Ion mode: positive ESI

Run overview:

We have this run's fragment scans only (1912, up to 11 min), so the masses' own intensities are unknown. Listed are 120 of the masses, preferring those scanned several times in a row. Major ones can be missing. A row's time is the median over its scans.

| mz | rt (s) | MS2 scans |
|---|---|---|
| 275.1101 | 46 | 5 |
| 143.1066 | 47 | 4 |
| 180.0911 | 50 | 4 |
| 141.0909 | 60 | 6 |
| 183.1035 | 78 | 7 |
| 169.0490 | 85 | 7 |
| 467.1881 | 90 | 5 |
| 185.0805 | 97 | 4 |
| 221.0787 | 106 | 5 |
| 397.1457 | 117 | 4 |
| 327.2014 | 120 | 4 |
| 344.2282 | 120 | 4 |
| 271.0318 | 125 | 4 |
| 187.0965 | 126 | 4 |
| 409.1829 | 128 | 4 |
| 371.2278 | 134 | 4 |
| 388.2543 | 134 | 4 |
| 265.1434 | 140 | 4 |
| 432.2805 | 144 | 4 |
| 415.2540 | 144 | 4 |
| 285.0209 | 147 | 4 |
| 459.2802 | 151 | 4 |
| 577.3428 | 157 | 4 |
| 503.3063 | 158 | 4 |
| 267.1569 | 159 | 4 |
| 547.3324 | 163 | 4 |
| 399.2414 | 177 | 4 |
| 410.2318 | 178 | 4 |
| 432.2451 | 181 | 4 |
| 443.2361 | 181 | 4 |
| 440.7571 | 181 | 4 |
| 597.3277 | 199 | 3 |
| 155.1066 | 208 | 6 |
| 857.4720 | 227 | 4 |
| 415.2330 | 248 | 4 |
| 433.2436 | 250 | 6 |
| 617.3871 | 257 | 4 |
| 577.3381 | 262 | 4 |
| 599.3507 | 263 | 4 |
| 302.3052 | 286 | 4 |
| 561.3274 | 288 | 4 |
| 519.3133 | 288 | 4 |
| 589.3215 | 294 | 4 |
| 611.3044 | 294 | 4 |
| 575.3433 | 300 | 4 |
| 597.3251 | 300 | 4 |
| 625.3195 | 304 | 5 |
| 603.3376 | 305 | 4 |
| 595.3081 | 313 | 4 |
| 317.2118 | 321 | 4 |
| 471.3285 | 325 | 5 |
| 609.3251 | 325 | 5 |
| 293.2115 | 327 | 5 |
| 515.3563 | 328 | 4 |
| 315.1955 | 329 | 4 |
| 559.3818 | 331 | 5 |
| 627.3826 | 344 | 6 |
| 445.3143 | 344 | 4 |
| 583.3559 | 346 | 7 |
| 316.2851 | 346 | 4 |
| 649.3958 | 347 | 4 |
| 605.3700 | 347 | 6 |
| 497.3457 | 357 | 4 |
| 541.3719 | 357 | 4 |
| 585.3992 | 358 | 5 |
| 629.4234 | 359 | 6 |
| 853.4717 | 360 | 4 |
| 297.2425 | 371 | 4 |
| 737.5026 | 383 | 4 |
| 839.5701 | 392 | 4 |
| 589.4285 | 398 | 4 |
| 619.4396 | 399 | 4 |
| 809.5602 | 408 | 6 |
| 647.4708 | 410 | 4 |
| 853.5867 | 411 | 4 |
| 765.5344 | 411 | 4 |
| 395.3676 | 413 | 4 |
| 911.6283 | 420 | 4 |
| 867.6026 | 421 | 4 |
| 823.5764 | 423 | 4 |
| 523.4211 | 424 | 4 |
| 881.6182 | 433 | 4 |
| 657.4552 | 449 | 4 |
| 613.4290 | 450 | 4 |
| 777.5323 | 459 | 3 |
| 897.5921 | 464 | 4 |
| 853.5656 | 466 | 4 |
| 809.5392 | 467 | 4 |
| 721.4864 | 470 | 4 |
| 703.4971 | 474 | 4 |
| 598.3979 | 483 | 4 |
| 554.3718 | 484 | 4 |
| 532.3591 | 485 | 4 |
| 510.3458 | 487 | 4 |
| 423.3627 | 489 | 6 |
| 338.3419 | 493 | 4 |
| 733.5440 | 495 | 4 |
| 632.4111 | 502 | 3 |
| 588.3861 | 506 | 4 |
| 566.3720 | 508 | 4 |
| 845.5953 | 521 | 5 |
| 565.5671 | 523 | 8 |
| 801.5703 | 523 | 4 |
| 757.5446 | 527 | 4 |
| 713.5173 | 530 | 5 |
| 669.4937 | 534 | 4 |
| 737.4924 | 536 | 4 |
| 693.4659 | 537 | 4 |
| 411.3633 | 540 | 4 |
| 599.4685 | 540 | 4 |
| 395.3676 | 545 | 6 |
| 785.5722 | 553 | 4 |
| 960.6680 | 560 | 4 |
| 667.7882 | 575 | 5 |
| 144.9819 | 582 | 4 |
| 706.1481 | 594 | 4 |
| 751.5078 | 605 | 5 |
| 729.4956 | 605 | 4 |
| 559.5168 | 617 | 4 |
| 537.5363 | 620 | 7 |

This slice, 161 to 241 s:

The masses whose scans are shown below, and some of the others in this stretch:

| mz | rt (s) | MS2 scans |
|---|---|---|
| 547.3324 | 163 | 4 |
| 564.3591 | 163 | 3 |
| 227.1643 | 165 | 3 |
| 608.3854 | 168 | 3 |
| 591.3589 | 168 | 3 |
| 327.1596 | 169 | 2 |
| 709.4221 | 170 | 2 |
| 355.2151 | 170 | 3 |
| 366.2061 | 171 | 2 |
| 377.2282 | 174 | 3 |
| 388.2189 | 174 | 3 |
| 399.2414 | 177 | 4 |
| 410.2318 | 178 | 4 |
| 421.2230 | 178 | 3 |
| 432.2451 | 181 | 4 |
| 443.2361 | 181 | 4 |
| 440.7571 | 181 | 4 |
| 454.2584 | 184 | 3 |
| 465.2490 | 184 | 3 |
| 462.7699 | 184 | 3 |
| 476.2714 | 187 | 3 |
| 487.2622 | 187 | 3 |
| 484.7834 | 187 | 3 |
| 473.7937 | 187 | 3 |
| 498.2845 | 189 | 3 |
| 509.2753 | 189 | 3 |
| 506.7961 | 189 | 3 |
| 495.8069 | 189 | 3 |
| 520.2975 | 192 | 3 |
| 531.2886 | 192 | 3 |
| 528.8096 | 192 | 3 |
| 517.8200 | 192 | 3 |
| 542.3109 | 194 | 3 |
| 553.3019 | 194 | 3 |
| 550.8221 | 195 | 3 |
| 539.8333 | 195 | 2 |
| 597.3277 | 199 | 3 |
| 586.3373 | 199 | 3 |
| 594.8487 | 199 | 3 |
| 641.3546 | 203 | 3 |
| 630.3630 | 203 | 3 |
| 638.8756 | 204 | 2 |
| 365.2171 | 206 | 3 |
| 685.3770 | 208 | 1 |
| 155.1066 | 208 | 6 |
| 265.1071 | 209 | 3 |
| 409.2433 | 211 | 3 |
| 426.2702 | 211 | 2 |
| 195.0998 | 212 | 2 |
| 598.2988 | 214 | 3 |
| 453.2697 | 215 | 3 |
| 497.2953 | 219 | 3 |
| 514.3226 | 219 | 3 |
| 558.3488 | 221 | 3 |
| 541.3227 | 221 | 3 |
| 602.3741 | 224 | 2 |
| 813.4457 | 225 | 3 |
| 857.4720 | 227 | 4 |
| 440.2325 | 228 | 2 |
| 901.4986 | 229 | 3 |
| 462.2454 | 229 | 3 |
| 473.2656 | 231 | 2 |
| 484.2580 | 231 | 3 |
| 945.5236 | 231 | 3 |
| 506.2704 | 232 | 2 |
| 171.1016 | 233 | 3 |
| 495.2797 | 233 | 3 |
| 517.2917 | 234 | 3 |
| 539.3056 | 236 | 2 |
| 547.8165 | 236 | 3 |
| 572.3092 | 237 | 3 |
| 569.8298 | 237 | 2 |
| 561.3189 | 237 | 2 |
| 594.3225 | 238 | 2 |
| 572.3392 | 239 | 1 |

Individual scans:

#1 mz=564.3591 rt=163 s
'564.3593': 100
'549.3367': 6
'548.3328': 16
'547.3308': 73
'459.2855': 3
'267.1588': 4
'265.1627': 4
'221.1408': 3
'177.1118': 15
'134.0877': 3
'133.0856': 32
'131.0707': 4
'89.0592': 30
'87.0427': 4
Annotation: C24H50O13, seen as [M+NH4]+; assigned to dodecaethylene glycol, OCCOCCOCCOCCOCCOCCOCCOCCOCCOCCOCCOCCO. Class: Organooxygen compounds.
Structure candidates for C24H50O13 [M+NH4]+, most likely first: dodecaethylene glycol, OCCOCCOCCOCCOCCOCCOCCOCCOCCOCCOCCOCCO (0.95); other (0.05)
Fragment ions: 89.0592 C4H9O2+ from *CCOCCO; 131.0707 C6H11O3+; 133.0856 C6H13O3+ from *CCOCCOCCO; 177.1118 C8H17O4+ from *CCOCCOCCOCCO; 267.1588 C15H23O4+; 547.3308 C24H51O13+ loss of NH3; 564.3593 C24H54NO13+ (precursor)

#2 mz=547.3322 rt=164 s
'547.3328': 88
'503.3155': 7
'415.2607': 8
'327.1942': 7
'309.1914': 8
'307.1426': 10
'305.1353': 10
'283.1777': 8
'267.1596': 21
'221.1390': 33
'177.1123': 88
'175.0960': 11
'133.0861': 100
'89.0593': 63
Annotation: Elutes with scan 1, and the two masses fit one molecule, C24H50O13, as [M+NH4]+ there and [M+H]+ here. The ion is then C24H51O13+.
Fragment ions: 89.0593 C4H9O2+; 133.0861 C6H13O3+; 175.0960 C8H15O4+; 177.1123 C8H17O4+; 221.1390 C10H21O5+; 267.1596 C15H23O4+; 309.1914 C14H29O7+; 547.3328 C24H51O13+ (precursor)

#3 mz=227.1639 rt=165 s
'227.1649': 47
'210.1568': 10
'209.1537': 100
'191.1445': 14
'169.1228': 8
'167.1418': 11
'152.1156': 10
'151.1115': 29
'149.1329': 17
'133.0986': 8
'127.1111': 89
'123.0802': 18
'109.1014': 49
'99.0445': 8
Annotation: Ion formula C13H23O3+; adduct and structure open.
Fragment ions: 99.0445 C5H7O2+; 109.1014 C8H13+; 123.0802 C8H11O+; 127.1111 C8H15O+; 149.1329 C11H17+ loss of C2H6O3; 151.1115 C10H15O+ loss of C3H8O2; 167.1418 C11H19O+ loss of C2H4O2; 169.1228 C10H17O2+ loss of C3H6O; 209.1537 C13H21O2+ loss of H2O; 227.1649 C13H23O3+ (precursor)

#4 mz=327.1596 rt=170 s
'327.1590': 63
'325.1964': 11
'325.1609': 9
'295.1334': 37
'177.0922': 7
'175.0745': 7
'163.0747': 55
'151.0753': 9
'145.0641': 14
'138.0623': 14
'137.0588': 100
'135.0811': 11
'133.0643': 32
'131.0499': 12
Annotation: Ion formula C20H23O4+; adduct and structure open.
Fragment ions: 133.0643 C9H9O+; 135.0811 C9H11O+; 137.0588 C8H9O2+; 145.0641 C10H9O+; 151.0753 C9H11O2+; 163.0747 C10H11O2+; 175.0745 C11H11O2+; 295.1334 C19H19O3+ loss of CH4O; 327.1590 C20H23O4+ (precursor)

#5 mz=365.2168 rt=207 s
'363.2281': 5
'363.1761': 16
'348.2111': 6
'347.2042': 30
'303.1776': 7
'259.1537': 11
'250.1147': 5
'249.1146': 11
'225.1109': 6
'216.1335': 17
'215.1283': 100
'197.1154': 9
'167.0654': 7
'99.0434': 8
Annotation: Ion formula C17H33O8+; adduct and structure open. This ion alone may not settle the call.
Fragment ions: 99.0434 C5H7O2+; 215.1283 C11H19O4+; 259.1537 C13H23O5+; 347.2042 C17H31O7+ loss of H2O

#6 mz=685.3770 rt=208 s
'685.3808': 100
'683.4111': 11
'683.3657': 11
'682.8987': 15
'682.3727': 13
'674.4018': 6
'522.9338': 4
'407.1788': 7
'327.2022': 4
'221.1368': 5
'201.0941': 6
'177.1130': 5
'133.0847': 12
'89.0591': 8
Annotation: Best ion formula, uncertain: C30H62NaO13S+. This ion alone may not settle the call.

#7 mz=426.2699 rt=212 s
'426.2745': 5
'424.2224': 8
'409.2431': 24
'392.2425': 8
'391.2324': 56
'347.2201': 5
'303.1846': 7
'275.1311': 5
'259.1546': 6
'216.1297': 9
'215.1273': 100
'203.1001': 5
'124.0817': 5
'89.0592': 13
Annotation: Ion C19H40NO9+, likely [M+NH4]+ of C19H36O9; structure open.
Structure candidates for C19H36O9 [M+NH4]+, most likely first: O=C(O)CCCCCCCC(=O)OCCOCCOCCOCCOCCO (in silico) (0.19); other (0.81)
Fragment ions: 89.0592 C4H9O2+; 215.1273 C11H19O4+; 391.2324 C19H35O8+ loss of H2O + NH3; 409.2431 C19H37O9+ loss of NH3

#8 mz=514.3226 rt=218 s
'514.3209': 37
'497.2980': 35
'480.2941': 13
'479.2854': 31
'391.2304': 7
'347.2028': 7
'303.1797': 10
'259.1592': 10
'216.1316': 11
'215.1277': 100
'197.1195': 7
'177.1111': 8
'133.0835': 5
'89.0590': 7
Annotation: Ion C23H48NO11+, likely [M+NH4]+ of C23H44O11; structure open.
Structure candidates for C23H44O11 [M+NH4]+, most likely first: O=C(O)CCCCCCCC(=O)OCCOCCOCCOCCOCCOCCOCCO (in silico) (0.20); other (0.80)
Fragment ions: 89.0590 C4H9O2+; 177.1111 C8H17O4+; 215.1277 C11H19O4+; 479.2854 C23H43O10+ loss of H2O + NH3; 514.3209 C23H48NO11+ (precursor)

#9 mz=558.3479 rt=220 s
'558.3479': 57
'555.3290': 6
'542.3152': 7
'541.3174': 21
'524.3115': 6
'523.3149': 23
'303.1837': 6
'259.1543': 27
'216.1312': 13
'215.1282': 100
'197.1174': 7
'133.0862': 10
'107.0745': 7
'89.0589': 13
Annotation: Ion C25H52NO12+, likely [M+NH4]+ of C25H48O12; structure open.
Structure candidates for C25H48O12 [M+NH4]+, most likely first: O=C(O)CCCCCCCC(=O)OCCOCCOCCOCCOCCOCCOCCOCCO (in silico) (0.15); O=C(CCCCCCCC(=O)OCCOCCOCCOCCO)OCCOCCOCCOCCO (in silico) (0.06); other (0.79)
Fragment ions: 89.0589 C4H9O2+; 133.0862 C6H13O3+; 197.1174 C11H17O3+; 215.1282 C11H19O4+; 259.1543 C13H23O5+; 542.3152 C24H48NO12+ loss of CH4; 558.3479 C25H52NO12+ (precursor)

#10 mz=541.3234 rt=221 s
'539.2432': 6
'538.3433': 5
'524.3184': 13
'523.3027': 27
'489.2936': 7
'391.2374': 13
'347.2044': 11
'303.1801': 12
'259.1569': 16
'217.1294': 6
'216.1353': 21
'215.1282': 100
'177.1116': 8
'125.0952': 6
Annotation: Appears at about the same time as scan 9, and the two masses fit one molecule, C25H48O12, as [M+NH4]+ there and [M+H]+ here. So this ion is probably C25H49O12+.
Structure candidates for C25H48O12 [M+H]+, most likely first: O=C(O)CCCCCCCC(=O)OCCOCCOCCOCCOCCOCCOCCOCCO (in silico) (0.19); other (0.81)
Fragment ions: 125.0952 C8H13O+; 177.1116 C8H17O4+; 215.1282 C11H19O4+; 303.1801 C15H27O6+; 347.2044 C17H31O7+

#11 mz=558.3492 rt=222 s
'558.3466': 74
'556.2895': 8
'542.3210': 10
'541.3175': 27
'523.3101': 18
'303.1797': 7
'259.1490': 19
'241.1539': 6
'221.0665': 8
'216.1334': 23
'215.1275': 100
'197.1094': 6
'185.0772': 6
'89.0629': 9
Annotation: Best ion formula, uncertain: C25H52NO12+. This ion alone may not settle the call.
Fragment ions: 215.1275 C11H19O4+; 303.1797 C15H27O6+; 523.3101 C25H47O11+ loss of H2O + NH3; 558.3466 C25H52NO12+ (precursor)

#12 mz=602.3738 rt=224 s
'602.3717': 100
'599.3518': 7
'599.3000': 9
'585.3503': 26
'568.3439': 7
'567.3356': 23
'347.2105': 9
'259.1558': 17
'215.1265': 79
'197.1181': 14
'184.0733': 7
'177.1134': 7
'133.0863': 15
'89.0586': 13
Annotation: Ion formula C27H56NO13+; adduct and structure open.
Fragment ions: 89.0586 C4H9O2+; 133.0863 C6H13O3+; 215.1265 C11H19O4+; 259.1558 C16H21NO2+•; 567.3356 C27H51O12+ loss of H2O + NH3; 602.3717 C27H56NO13+ (precursor)

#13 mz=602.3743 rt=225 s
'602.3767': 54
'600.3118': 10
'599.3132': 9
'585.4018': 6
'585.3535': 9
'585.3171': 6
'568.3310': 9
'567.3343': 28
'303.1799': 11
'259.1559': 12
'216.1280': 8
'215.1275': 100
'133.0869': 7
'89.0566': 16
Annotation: Best ion formula, uncertain: C27H56NO13+.
Structure candidates for C27H52O13 [M+NH4]+, most likely first: C#CCOCCOCCOCCOCCOCCOCCOCCOCCOCCOCCOCCOCCO (0.38); other (0.62)
Fragment ions: 215.1275 C11H19O4+; 259.1559 C16H21NO2+•; 303.1799 C15H27O6+; 567.3343 C27H51O12+ loss of H2O + NH3; 568.3310 C26H50NO12+; 602.3767 C27H56NO13+ (precursor)

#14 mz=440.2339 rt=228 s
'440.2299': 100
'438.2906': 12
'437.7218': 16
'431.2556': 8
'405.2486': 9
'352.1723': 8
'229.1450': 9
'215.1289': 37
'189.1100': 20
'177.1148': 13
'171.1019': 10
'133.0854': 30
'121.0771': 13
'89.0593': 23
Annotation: Small ions: 171.1019 C9H15O3+, 89.0593 C4H9O2+. Often a marker: 89.0593 (polyethylene glycol unit); isomers are possible.

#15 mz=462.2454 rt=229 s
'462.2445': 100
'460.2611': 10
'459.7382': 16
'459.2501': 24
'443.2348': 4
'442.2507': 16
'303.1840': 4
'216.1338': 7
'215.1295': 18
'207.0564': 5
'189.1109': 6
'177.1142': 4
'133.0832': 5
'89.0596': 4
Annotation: Small ions: 89.0596 C4H9O2+. Often a marker: 89.0596 (polyethylene glycol unit); isomers are possible.

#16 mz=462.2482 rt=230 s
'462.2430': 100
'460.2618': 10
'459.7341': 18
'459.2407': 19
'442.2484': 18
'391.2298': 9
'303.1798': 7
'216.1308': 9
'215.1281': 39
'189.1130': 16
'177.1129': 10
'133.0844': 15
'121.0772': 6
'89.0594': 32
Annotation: Small ions: 89.0594 C4H9O2+. Often a marker: 89.0594 (polyethylene glycol unit); isomers are possible.

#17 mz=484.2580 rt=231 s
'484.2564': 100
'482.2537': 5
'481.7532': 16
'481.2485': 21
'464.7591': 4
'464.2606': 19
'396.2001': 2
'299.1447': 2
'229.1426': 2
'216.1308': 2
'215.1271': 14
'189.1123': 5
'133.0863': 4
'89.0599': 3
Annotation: Small ions: 133.0863 C6H13O3+, 89.0599 C4H9O2+. Often a marker: 133.0863 (polyethylene glycol unit); isomers are possible.

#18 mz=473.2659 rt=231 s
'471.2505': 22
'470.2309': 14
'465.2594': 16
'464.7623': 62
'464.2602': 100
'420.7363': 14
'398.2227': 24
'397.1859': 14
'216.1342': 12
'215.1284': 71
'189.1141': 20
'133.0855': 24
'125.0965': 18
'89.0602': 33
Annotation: Small ions: 125.0965 C8H13O+, 89.0602 C4H9O2+. Often a marker: 89.0602 (polyethylene glycol unit); isomers are possible.

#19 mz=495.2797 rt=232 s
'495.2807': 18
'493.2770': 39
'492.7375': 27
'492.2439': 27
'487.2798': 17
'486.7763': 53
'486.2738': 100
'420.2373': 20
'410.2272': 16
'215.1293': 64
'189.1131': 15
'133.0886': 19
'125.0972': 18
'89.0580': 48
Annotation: Best ion formula, uncertain: C23H43O11+. This scan alone may not settle the call. Much of the strong signal is not assigned to this ion.

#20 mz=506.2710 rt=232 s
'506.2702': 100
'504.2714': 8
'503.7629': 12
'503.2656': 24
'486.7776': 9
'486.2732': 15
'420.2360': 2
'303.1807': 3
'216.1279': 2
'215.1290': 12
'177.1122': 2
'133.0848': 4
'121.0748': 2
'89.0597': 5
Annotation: Best ion formula, uncertain: C25H41NNaO8+. This ion alone may not settle the call.

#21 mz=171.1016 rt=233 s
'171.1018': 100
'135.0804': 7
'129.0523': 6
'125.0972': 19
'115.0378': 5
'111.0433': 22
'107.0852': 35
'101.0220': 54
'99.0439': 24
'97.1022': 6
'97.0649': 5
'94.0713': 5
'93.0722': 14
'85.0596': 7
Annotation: Ion formula C9H15O3+; adduct and structure open. This scan alone may not settle the call.

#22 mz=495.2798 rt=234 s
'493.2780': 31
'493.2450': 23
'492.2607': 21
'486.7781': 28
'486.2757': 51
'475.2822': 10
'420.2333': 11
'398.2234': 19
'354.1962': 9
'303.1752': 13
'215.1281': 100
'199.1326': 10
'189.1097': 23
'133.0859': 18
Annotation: Ion C23H43O11+, likely [M+H]+ of C23H42O11; structure open.

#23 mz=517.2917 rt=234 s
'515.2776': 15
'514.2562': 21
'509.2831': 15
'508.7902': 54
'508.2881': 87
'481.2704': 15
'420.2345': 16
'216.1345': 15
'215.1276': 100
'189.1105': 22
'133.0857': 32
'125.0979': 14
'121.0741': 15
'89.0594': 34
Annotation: Mass differences fit 2 H2O to 481.2704. Small ions: 133.0857 C6H13O3+, 89.0594 C4H9O2+. Often a marker: 133.0857 (polyethylene glycol unit), 89.0594 (polyethylene glycol unit); isomers are possible.

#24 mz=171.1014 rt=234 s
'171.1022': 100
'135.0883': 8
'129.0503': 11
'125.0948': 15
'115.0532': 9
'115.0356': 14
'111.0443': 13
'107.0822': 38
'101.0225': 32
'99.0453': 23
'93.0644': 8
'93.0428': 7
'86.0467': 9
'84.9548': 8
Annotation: Ion C9H15O3+, likely [M+H]+ of C9H14O3; structure open.

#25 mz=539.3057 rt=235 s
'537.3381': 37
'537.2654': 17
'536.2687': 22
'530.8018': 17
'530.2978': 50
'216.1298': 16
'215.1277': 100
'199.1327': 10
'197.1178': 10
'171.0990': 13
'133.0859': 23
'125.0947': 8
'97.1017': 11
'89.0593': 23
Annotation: Small ions: 133.0859 C6H13O3+, 97.1017 C7H13+, 89.0593 C4H9O2+. Often a marker: 133.0859 (polyethylene glycol unit), 89.0593 (polyethylene glycol unit); isomers are possible.

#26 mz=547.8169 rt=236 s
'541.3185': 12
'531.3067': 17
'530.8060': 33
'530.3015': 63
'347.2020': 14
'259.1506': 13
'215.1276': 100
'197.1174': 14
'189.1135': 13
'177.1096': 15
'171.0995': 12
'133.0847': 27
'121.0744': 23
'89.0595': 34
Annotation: Small ions: 89.0595 C4H9O2+. Often a marker: 89.0595 (polyethylene glycol unit); isomers are possible.

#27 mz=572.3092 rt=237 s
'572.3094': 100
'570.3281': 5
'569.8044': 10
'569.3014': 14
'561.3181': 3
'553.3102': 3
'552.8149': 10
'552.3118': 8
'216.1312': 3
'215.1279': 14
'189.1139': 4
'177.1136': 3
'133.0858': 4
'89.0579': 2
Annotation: Small ions: 133.0858 C6H13O3+. Often a marker: 133.0858 (polyethylene glycol unit); isomers are possible.

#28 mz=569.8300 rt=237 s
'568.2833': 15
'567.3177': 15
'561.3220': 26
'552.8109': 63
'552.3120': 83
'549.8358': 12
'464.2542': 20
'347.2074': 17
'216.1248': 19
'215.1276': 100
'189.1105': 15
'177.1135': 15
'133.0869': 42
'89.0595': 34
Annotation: Small ions: 89.0595 C4H9O2+. Often a marker: 89.0595 (polyethylene glycol unit); isomers are possible.

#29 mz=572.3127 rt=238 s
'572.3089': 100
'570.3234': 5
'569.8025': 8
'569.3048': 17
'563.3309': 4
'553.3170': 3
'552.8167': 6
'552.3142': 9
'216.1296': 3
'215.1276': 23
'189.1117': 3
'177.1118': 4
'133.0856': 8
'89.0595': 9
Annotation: Small ions: 133.0856 C6H13O3+, 89.0595 C4H9O2+. Often a marker: 133.0856 (polyethylene glycol unit), 89.0595 (polyethylene glycol unit); isomers are possible.

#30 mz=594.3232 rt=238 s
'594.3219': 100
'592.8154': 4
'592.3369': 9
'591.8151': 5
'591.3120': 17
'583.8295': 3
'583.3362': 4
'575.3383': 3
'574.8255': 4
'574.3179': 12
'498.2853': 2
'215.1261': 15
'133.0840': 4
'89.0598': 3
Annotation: Best ion formula, uncertain: C24H49N3NaO12+. This ion alone may not settle the call.

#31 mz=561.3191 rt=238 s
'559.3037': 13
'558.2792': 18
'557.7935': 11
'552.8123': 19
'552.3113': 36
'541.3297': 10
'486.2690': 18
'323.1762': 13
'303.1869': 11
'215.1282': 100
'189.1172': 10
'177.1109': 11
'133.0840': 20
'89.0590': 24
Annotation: Small ions: 89.0590 C4H9O2+. Often a marker: 89.0590 (polyethylene glycol unit); isomers are possible.

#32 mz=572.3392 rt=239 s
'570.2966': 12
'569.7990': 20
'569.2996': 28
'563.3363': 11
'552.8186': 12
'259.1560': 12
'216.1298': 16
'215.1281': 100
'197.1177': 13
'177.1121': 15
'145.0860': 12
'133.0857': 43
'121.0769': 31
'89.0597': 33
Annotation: Tentatively [N-]=[N+]=NCCOCCOCCOCCOCCOCCOCCOCCOCCOCCOCCOCCO (C24H49N3O12, [M+H]+). This scan alone may not settle the call.
Structure candidates for C24H49N3O12 [M+H]+, most likely first: [N-]=[N+]=NCCOCCOCCOCCOCCOCCOCCOCCOCCOCCOCCOCCO (0.68); other (0.32)
Fragment ions: 89.0597 C4H9O2+; 133.0857 C6H13O3+; 145.0860 C7H13O3+; 177.1121 C8H17O4+; 197.1177 C11H17O3+; 215.1281 C11H19O4+; 259.1560 C16H21NO2+•

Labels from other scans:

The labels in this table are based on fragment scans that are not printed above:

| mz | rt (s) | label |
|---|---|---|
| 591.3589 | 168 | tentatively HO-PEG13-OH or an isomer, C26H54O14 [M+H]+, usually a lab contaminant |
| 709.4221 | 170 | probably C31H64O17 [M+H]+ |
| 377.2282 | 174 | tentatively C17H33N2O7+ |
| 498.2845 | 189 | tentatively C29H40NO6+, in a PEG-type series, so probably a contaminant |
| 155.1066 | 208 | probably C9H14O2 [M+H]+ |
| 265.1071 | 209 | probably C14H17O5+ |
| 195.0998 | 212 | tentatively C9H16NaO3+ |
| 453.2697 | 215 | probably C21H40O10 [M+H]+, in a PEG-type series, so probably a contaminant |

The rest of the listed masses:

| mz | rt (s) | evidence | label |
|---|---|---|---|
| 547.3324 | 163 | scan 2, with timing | probably [M+H]+ of the molecule that gives 564.3591 (dodecaethylene glycol), usually a lab contaminant |
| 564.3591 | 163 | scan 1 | dodecaethylene glycol, C24H50O13 [M+NH4]+, usually a lab contaminant |
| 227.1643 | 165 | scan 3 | C13H23O3+ |
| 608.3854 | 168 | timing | probably [M+NH4]+ of the molecule that gives 591.3589 (tentatively HO-PEG13-OH or an isomer), usually a lab contaminant |
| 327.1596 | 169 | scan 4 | C20H23O4+ |
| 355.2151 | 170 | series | likely a PEG-type polymer or detergent, one of a series 44.026 Da apart in neutral mass |
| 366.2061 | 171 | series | likely a PEG-type polymer or detergent, one of a series 44.026 Da apart in neutral mass |
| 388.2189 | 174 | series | likely a PEG-type polymer or detergent, one of a series 44.026 Da apart in neutral mass |
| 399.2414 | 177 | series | likely a PEG-type polymer or detergent, one of a series 44.026 Da apart in neutral mass |
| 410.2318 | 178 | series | likely a PEG-type polymer or detergent, one of a series 44.026 Da apart in neutral mass |
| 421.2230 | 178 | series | likely a PEG-type polymer or detergent, one of a series 44.026 Da apart in neutral mass |
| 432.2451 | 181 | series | likely a PEG-type polymer or detergent, one of a series 44.026 Da apart in neutral mass |
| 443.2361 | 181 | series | likely a PEG-type polymer or detergent, one of a series 44.026 Da apart in neutral mass |
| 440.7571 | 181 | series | likely a PEG-type polymer or detergent, one of a series 44.026 Da apart in neutral mass |
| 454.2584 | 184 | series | likely a PEG-type polymer or detergent, one of a series 44.026 Da apart in neutral mass |
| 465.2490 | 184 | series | likely a PEG-type polymer or detergent, one of a series 44.026 Da apart in neutral mass |
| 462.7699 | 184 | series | likely a PEG-type polymer or detergent, one of a series 44.026 Da apart in neutral mass |
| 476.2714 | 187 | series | likely a PEG-type polymer or detergent, one of a series 44.026 Da apart in neutral mass |
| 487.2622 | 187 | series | likely a PEG-type polymer or detergent, one of a series 44.026 Da apart in neutral mass |
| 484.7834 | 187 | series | likely a PEG-type polymer or detergent, one of a series 44.026 Da apart in neutral mass |
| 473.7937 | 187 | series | likely a PEG-type polymer or detergent, one of a series 44.026 Da apart in neutral mass |
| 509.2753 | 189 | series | likely a PEG-type polymer or detergent, one of a series 44.026 Da apart in neutral mass |
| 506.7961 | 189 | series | likely a PEG-type polymer or detergent, one of a series 44.026 Da apart in neutral mass |
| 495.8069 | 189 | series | likely a PEG-type polymer or detergent, one of a series 44.026 Da apart in neutral mass |
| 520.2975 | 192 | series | likely a PEG-type polymer or detergent, one of a series 44.026 Da apart in neutral mass |
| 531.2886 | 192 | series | likely a PEG-type polymer or detergent, one of a series 44.026 Da apart in neutral mass |
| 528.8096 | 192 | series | likely a PEG-type polymer or detergent, one of a series 44.026 Da apart in neutral mass |
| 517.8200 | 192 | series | likely a PEG-type polymer or detergent, one of a series 44.026 Da apart in neutral mass |
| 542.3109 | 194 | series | likely a PEG-type polymer or detergent, one of a series 44.026 Da apart in neutral mass |
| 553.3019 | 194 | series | likely a PEG-type polymer or detergent, one of a series 44.026 Da apart in neutral mass |
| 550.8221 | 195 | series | likely a PEG-type polymer or detergent, one of a series 44.026 Da apart in neutral mass |
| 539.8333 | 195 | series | likely a PEG-type polymer or detergent, one of a series 44.026 Da apart in neutral mass |
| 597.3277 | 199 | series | likely a PEG-type polymer or detergent, one of a series 44.026 Da apart in neutral mass |
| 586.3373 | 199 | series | likely a PEG-type polymer or detergent, one of a series 44.026 Da apart in neutral mass |
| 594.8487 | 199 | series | likely a PEG-type polymer or detergent, one of a series 44.026 Da apart in neutral mass |
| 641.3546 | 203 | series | likely a PEG-type polymer or detergent, one of a series 44.026 Da apart in neutral mass |
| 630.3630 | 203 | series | likely a PEG-type polymer or detergent, one of a series 44.026 Da apart in neutral mass |
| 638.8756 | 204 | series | likely a PEG-type polymer or detergent, one of a series 44.026 Da apart in neutral mass |
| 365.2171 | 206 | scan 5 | probably C17H33O8+, in a PEG-type series, so probably a contaminant |
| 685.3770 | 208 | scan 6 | tentatively C30H62NaO13S+, in a PEG-type series, so probably a contaminant |
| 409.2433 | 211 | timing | probably [M+H]+ of the molecule that gives 426.2702 (C19H36O9), in a PEG-type series, so probably a contaminant |
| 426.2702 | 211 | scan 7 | probably C19H36O9 [M+NH4]+, in a PEG-type series, so probably a contaminant |
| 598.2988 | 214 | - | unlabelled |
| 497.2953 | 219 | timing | probably [M+H]+ of the molecule that gives 514.3226 (C23H44O11), in a PEG-type series, so probably a contaminant |
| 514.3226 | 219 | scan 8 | probably C23H44O11 [M+NH4]+, in a PEG-type series, so probably a contaminant |
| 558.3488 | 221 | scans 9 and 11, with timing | probably [M+NH4]+ of the molecule that gives 541.3227 (C25H48O12), in a PEG-type series, so probably a contaminant |
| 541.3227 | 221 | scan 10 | probably C25H48O12 [M+H]+, in a PEG-type series, so probably a contaminant |
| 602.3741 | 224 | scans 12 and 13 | C27H56NO13+, in a PEG-type series, so probably a contaminant |
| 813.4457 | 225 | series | likely a PEG-type polymer or detergent, one of a series 44.026 Da apart in neutral mass |
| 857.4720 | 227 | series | likely a PEG-type polymer or detergent, one of a series 44.026 Da apart in neutral mass |
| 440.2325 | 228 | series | likely a PEG-type polymer or detergent, one of a series 44.026 Da apart in neutral mass |
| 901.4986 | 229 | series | likely a PEG-type polymer or detergent, one of a series 44.026 Da apart in neutral mass |
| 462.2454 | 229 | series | likely a PEG-type polymer or detergent, one of a series 44.026 Da apart in neutral mass |
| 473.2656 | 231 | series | likely a PEG-type polymer or detergent, one of a series 44.026 Da apart in neutral mass |
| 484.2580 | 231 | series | likely a PEG-type polymer or detergent, one of a series 44.026 Da apart in neutral mass |
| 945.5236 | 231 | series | likely a PEG-type polymer or detergent, one of a series 44.026 Da apart in neutral mass |
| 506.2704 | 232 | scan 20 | tentatively C25H41NNaO8+, in a PEG-type series, so probably a contaminant |
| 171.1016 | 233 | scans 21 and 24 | probably C9H14O3 [M+H]+ |
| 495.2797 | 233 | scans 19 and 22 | probably C23H42O11 [M+H]+, in a PEG-type series, so probably a contaminant |
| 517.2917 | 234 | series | likely a PEG-type polymer or detergent, one of a series 44.026 Da apart in neutral mass |
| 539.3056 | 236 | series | likely a PEG-type polymer or detergent, one of a series 44.026 Da apart in neutral mass |
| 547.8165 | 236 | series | likely a PEG-type polymer or detergent, one of a series 44.026 Da apart in neutral mass |
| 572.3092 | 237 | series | likely a PEG-type polymer or detergent, one of a series 44.026 Da apart in neutral mass |
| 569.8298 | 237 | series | likely a PEG-type polymer or detergent, one of a series 44.026 Da apart in neutral mass |
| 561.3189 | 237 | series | likely a PEG-type polymer or detergent, one of a series 44.026 Da apart in neutral mass |
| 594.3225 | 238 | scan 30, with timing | probably [M+Na]+ of the molecule that gives 572.3392 (C24H49N3O12), usually a lab contaminant |
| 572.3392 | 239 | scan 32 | tentatively [N-]=[N+]=NCCOCCOCCOCCOCCOCCOCCOCCOCCOCCOCCOCCO, C24H49N3O12 [M+H]+, usually a lab contaminant |

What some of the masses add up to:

- At 163 s, 2 masses probably come from one molecule, dodecaethylene glycol (C24H50O13), usually a lab contaminant: 564.3591 [M+NH4]+ and 547.3324 [M+H]+.
- At 168 s, 2 masses probably come from one molecule, tentatively HO-PEG13-OH or an isomer (C26H54O14), usually a lab contaminant: 591.3589 [M+H]+ and 608.3854 [M+NH4]+.
- At 211 s, 2 masses probably come from one molecule, C19H36O9, in a PEG-type series, so probably a contaminant: 426.2702 [M+NH4]+ and 409.2433 [M+H]+.
- At 219 s, 2 masses probably come from one molecule, C23H44O11, in a PEG-type series, so probably a contaminant: 514.3226 [M+NH4]+ and 497.2953 [M+H]+.
- At 221 s, 2 masses probably come from one molecule, C25H48O12, in a PEG-type series, so probably a contaminant: 541.3227 [M+H]+ and 558.3488 [M+NH4]+.
- At 239 s, 2 masses probably come from one molecule, tentatively [N-]=[N+]=NCCOCCOCCOCCOCCOCCOCCOCCOCCOCCOCCOCCO (C24H49N3O12), usually a lab contaminant: 572.3392 [M+H]+ and 594.3225 [M+Na]+.